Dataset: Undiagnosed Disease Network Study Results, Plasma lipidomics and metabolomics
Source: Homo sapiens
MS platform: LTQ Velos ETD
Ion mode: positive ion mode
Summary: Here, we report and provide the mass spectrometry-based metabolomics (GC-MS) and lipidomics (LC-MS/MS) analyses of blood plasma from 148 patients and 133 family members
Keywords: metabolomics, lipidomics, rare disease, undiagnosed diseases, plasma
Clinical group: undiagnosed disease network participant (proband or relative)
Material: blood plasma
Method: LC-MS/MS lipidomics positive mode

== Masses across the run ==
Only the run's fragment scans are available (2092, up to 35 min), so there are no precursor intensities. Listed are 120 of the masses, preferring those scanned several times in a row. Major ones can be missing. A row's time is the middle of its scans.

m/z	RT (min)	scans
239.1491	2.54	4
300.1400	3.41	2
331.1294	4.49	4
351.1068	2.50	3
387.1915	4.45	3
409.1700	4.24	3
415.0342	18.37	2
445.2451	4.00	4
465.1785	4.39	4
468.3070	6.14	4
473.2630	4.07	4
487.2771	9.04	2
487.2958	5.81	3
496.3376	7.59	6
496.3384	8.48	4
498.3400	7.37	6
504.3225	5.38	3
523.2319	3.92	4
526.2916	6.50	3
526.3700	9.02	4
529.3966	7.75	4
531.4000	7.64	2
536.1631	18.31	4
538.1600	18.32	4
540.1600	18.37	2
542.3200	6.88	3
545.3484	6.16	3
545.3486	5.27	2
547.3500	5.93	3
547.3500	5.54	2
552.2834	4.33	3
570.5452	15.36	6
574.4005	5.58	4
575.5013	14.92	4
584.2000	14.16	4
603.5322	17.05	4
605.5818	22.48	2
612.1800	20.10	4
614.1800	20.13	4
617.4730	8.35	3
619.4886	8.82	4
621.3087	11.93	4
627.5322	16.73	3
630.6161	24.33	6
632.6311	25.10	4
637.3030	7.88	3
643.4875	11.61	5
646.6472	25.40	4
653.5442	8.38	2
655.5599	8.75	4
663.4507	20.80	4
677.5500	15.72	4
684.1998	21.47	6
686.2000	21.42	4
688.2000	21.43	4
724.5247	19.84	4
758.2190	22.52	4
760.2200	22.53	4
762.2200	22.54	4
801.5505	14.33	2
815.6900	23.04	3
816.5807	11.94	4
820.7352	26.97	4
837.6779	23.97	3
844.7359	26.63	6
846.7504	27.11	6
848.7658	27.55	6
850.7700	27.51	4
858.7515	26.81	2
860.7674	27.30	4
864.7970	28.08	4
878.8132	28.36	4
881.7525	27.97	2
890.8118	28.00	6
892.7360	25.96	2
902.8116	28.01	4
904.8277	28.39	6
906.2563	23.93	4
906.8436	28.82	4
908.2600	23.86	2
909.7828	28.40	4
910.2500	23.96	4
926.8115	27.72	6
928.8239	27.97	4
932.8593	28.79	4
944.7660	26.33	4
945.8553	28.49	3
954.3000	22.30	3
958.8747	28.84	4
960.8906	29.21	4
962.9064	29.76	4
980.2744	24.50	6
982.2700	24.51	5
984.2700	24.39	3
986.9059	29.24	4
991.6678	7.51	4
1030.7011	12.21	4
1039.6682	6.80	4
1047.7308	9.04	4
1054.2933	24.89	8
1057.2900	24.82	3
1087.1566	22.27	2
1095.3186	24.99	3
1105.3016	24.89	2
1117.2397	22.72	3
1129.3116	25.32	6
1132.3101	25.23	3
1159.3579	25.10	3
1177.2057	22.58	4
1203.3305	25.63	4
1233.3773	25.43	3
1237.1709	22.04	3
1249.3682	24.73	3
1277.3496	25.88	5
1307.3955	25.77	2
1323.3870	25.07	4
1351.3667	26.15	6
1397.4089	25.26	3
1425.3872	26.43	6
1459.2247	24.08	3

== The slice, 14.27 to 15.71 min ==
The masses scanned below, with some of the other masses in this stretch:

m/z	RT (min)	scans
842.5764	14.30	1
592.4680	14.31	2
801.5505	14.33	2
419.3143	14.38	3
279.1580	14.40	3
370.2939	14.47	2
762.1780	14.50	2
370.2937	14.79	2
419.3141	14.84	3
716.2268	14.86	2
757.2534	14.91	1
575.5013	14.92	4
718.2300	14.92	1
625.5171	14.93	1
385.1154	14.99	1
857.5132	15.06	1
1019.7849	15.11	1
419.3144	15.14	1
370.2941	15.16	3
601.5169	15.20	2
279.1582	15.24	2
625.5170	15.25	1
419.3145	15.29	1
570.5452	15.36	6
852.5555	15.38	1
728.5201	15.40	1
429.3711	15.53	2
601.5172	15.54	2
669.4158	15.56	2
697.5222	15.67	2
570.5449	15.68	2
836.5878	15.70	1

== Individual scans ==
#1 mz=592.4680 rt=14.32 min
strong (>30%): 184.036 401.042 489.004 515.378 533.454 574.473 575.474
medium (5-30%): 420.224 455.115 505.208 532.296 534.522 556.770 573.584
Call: Composition C32H67NO6P+; not identified further. This scan alone may not settle the call. Some main peaks are unassigned, so the spectrum may be mixed.

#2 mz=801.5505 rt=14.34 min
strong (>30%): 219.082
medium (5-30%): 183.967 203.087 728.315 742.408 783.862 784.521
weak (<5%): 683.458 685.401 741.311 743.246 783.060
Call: Ion formula probably C48H73N4O6+. Another ion of the same compound would help confirm this.

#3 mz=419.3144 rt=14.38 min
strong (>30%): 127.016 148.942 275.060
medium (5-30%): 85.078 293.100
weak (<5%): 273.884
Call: Ion formula probably C26H43O4+. This scan alone may not settle the call. Some main peaks are unassigned, so the spectrum may be mixed.

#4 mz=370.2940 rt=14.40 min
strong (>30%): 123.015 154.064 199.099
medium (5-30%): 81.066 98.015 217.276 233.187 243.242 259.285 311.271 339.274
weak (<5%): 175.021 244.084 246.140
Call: Ion formula probably C21H40NO4+.

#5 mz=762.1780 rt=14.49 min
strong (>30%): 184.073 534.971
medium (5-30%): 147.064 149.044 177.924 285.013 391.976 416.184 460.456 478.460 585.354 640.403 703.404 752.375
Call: Reads as siloxane background ion. This scan alone may not settle the call. (p = 0.93)

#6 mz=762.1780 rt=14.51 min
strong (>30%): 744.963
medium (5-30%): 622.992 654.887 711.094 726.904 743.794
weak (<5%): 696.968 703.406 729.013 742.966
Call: Reads as siloxane background ion. This scan alone may not settle the call. (p = 0.93)

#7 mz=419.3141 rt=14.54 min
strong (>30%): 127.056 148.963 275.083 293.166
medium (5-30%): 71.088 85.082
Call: Ion formula probably C26H43O4+. This scan alone may not settle the call. Some main peaks are unassigned, so the spectrum may be mixed.

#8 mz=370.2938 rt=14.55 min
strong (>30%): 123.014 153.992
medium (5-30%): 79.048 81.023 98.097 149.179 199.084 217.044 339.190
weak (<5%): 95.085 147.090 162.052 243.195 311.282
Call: Ion formula probably C21H40NO4+. This scan alone may not settle the call.

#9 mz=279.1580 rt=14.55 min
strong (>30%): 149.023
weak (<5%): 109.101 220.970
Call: C16H23O4+; most likely C16H22O4 as [M+H]+. No structure assigned. (p = 0.91). Class: Benzene and substituted derivatives.
Peaks: 149.023 C8H5O3+

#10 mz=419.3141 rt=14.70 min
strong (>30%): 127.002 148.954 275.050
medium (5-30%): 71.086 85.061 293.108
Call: C26H43O4+; most likely C26H42O4 as [M+H]+. No structure assigned. Some main peaks are unassigned, so the spectrum may be mixed.

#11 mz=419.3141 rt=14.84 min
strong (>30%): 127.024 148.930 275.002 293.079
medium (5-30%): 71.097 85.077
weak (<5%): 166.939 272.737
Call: Composition C26H43O4+; not identified further. This scan alone may not settle the call. Some main peaks are unassigned, so the spectrum may be mixed.

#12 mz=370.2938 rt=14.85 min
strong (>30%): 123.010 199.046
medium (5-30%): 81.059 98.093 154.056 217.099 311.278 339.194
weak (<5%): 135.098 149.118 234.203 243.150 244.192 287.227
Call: Ion formula probably C21H40NO4+. This scan alone may not settle the call. Some main peaks are unassigned, so the spectrum may be mixed.

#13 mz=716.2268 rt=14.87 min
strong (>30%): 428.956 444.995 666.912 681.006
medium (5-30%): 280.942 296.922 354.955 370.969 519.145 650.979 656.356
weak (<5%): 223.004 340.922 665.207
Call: Reads as siloxane background ion. This scan alone may not settle the call. (p = 0.93)

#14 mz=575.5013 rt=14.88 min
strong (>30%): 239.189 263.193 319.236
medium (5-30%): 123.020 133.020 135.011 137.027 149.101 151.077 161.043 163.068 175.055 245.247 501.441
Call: Composition C37H67O4+; not identified further. This scan alone may not settle the call. Some main peaks are unassigned, so the spectrum may be mixed.

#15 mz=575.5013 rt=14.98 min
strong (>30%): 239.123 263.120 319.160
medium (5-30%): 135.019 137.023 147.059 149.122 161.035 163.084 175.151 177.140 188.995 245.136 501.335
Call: Composition C37H67O4+; not identified further. This scan alone may not settle the call. Some main peaks are unassigned, so the spectrum may be mixed.

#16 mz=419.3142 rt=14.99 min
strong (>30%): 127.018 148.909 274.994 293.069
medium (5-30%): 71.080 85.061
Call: Composition C26H43O4+; not identified further. This scan alone may not settle the call. Some main peaks are unassigned, so the spectrum may be mixed.

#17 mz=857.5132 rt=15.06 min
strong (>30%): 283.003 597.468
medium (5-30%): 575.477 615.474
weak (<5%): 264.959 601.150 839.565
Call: Ion formula probably C43H79NaO13P+. This scan alone may not settle the call.

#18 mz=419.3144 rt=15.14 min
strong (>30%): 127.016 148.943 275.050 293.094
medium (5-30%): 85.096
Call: Ion formula probably C26H43O4+. This scan alone may not settle the call. Some main peaks are unassigned, so the spectrum may be mixed.

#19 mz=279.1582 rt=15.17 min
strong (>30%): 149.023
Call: C16H23O4+; most likely C16H22O4 as [M+H]+. No structure assigned. (p = 0.82). Class: Benzene and substituted derivatives.
Peaks: 149.023 C8H5O3+
Structure candidates for C16H22O4 [M+H]+, most likely first: Dibutyl phthalate, CCCCOC(=O)c1ccccc1C(=O)OCCCC 27%; Octyl hydrogen phthalate, CCCCCCCCOC(=O)c1ccccc1C(=O)O 7%; Diisobutyl phthalate, CC(C)COC(=O)c1ccccc1C(=O)OCC(C)C 7%; none of these 59%

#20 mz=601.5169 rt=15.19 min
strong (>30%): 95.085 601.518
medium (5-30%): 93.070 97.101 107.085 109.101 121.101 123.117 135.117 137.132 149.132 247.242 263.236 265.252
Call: C39H69O4+; most likely C39H70O5 as [M+H-H2O]+. No structure assigned. (p = 0.84).
Peaks: 93.070 C7H9+; 95.085 C7H11+; 97.101 C7H13+; 107.085 C8H11+; 109.101 C8H13+; 121.101 C9H13+; 123.117 C9H15+; 135.117 C10H15+; 137.132 C10H17+; 149.132 C11H17+; 247.242 C18H31+; 263.236 C18H31O+; 265.252 C18H33O+; 601.518 precursor

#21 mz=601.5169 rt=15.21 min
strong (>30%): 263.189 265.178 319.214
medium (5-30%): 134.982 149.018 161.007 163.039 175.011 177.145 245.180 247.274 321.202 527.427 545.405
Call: Ion formula probably C39H69O4+. Some main peaks are unassigned, so the spectrum may be mixed.

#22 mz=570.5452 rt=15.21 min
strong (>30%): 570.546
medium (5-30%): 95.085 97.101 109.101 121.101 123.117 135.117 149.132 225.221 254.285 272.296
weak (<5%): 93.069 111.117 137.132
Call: Small ions: 149.132 C11H17+, 137.132 C10H17+, 135.117 C10H15+, 123.117 C9H15+, 121.101 C9H13+, 111.117 C8H15+, 109.101 C8H13+, 97.101 C7H13+, 95.085 C7H11+, 93.069 C7H9+.

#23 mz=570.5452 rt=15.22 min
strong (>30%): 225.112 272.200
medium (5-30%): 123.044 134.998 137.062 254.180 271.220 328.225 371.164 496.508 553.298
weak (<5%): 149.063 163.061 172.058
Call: Formula candidates: C35H72NO4+, score 0.58. Top candidate: [M+NH4]+ of C35H68O4. Under C35H72NO4+: fragment formulas: 496.508 C32H66NO2+, 123.044 C7H7O2+.

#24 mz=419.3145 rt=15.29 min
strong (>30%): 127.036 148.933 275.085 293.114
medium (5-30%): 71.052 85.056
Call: Ion formula probably C26H43O4+. This scan alone may not settle the call. Some main peaks are unassigned, so the spectrum may be mixed.

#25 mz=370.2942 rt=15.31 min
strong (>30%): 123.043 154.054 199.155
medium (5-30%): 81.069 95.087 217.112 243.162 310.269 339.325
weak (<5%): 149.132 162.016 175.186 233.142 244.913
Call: Ion formula probably C21H40NO4+. This scan alone may not settle the call. (p = 0.71).
Peaks: 81.069 C6H9+; 123.043 C7H7O2+; 149.132 C11H17+

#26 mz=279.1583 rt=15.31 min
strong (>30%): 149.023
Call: C16H23O4+; most likely C16H22O4 as [M+H]+. No structure assigned. (p = 0.78). Class: Benzene and substituted derivatives.
Peaks: 149.023 C8H5O3+
Structure candidates for C16H22O4 [M+H]+, most likely first: Dibutyl phthalate, CCCCOC(=O)c1ccccc1C(=O)OCCCC 27%; Diisobutyl phthalate, CC(C)COC(=O)c1ccccc1C(=O)OCC(C)C 8%; Octyl hydrogen phthalate, CCCCCCCCOC(=O)c1ccccc1C(=O)O 7%; none of these 58%

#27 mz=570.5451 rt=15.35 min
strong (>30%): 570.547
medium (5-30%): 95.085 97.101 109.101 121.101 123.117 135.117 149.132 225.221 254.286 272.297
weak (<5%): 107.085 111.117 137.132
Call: Small ions: 149.132 C11H17+, 137.132 C10H17+, 135.117 C10H15+, 123.117 C9H15+, 121.101 C9H13+, 111.117 C8H15+, 109.101 C8H13+, 107.085 C8H11+, 97.101 C7H13+, 95.085 C7H11+.

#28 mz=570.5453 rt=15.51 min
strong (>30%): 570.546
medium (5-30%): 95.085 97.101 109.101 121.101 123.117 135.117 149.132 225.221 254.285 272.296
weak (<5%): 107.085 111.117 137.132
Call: Small ions: 149.132 C11H17+, 137.132 C10H17+, 135.117 C10H15+, 123.117 C9H15+, 121.101 C9H13+, 111.117 C8H15+, 109.101 C8H13+, 107.085 C8H11+, 97.101 C7H13+, 95.085 C7H11+.

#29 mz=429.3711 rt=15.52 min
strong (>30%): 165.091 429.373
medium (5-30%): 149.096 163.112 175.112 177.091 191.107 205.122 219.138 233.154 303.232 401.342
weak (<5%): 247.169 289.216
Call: Composition C29H49O2+; not identified further. (p = 0.98). Class: Prenol lipids.
Peaks: 149.096 C10H13O+; 163.112 C11H15O+; 165.091 C10H13O2+; 175.112 C12H15O+; 177.091 C11H13O2+; 191.107 C12H15O2+; 205.122 C13H17O2+; 219.138 C14H19O2+; 233.154 C15H21O2+; 247.169 C16H23O2+; 289.216 C19H29O2+; 303.232 C20H31O2+; 401.342 C27H45O2+; 429.373 precursor

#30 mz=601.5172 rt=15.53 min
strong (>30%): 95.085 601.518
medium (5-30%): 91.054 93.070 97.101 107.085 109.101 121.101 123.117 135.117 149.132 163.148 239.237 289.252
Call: C39H69O4+; most likely C39H70O5 as [M+H-H2O]+. No structure assigned. (p = 0.96). Class: Glycerolipids.
Peaks: 91.054 C7H7+; 93.070 C7H9+; 95.085 C7H11+; 97.101 C7H13+; 107.085 C8H11+; 109.101 C8H13+; 121.101 C9H13+; 123.117 C9H15+; 135.117 C10H15+; 149.132 C11H17+; 163.148 C12H19+; 239.237 C16H31O+; 289.252 C20H33O+; 601.518 precursor

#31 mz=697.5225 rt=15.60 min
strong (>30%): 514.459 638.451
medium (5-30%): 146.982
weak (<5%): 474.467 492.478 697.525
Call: [M+Na]+ of SM 32:1;O2, C37H75N2O6P. (p = 0.97).
Peaks: 146.982 C2H5NaO4P+; 638.451 C34H66NNaO6P+; 697.525 precursor

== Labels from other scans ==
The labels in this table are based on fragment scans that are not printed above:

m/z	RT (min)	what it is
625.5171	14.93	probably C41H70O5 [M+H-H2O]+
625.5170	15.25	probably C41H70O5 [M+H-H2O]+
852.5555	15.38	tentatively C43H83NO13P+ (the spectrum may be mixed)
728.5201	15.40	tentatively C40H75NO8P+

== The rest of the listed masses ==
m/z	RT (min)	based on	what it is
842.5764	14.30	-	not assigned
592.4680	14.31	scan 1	probably C32H67NO6P+ (the spectrum may be mixed)
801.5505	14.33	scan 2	tentatively C48H73N4O6+
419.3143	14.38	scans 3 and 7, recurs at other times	tentatively C26H43O4+ (the spectrum may be mixed) (perhaps background, or a peak's tail)
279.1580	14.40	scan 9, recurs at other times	probably C16H22O4 [M+H]+ (perhaps background, or a peak's tail)
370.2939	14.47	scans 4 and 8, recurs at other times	tentatively C21H40NO4+ (perhaps background, or a peak's tail)
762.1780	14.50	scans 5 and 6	probably a siloxane background ion
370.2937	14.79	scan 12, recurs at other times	tentatively C21H40NO4+ (the spectrum may be mixed) (perhaps background, or a peak's tail)
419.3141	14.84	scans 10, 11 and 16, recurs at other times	probably C26H42O4 [M+H]+ (the spectrum may be mixed) (perhaps background, or a peak's tail)
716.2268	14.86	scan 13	probably a siloxane background ion
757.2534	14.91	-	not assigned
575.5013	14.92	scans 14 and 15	probably C37H67O4+ (the spectrum may be mixed)
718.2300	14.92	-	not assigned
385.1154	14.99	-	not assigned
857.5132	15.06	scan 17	tentatively C43H79NaO13P+
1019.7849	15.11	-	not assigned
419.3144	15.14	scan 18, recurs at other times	tentatively C26H43O4+ (the spectrum may be mixed) (perhaps background, or a peak's tail)
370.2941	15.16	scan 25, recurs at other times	tentatively C21H40NO4+ (perhaps background, or a peak's tail)
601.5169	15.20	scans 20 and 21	probably C39H70O5 [M+H-H2O]+
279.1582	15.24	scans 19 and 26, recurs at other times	probably C16H22O4 [M+H]+ (perhaps background, or a peak's tail)
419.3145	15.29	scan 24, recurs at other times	tentatively C26H43O4+ (the spectrum may be mixed) (perhaps background, or a peak's tail)
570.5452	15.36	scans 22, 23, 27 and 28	not assigned
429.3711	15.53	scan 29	C29H49O2+
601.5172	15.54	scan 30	probably C39H70O5 [M+H-H2O]+
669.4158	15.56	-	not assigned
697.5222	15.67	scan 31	SM 32:1;O2, C37H75N2O6P [M+Na]+
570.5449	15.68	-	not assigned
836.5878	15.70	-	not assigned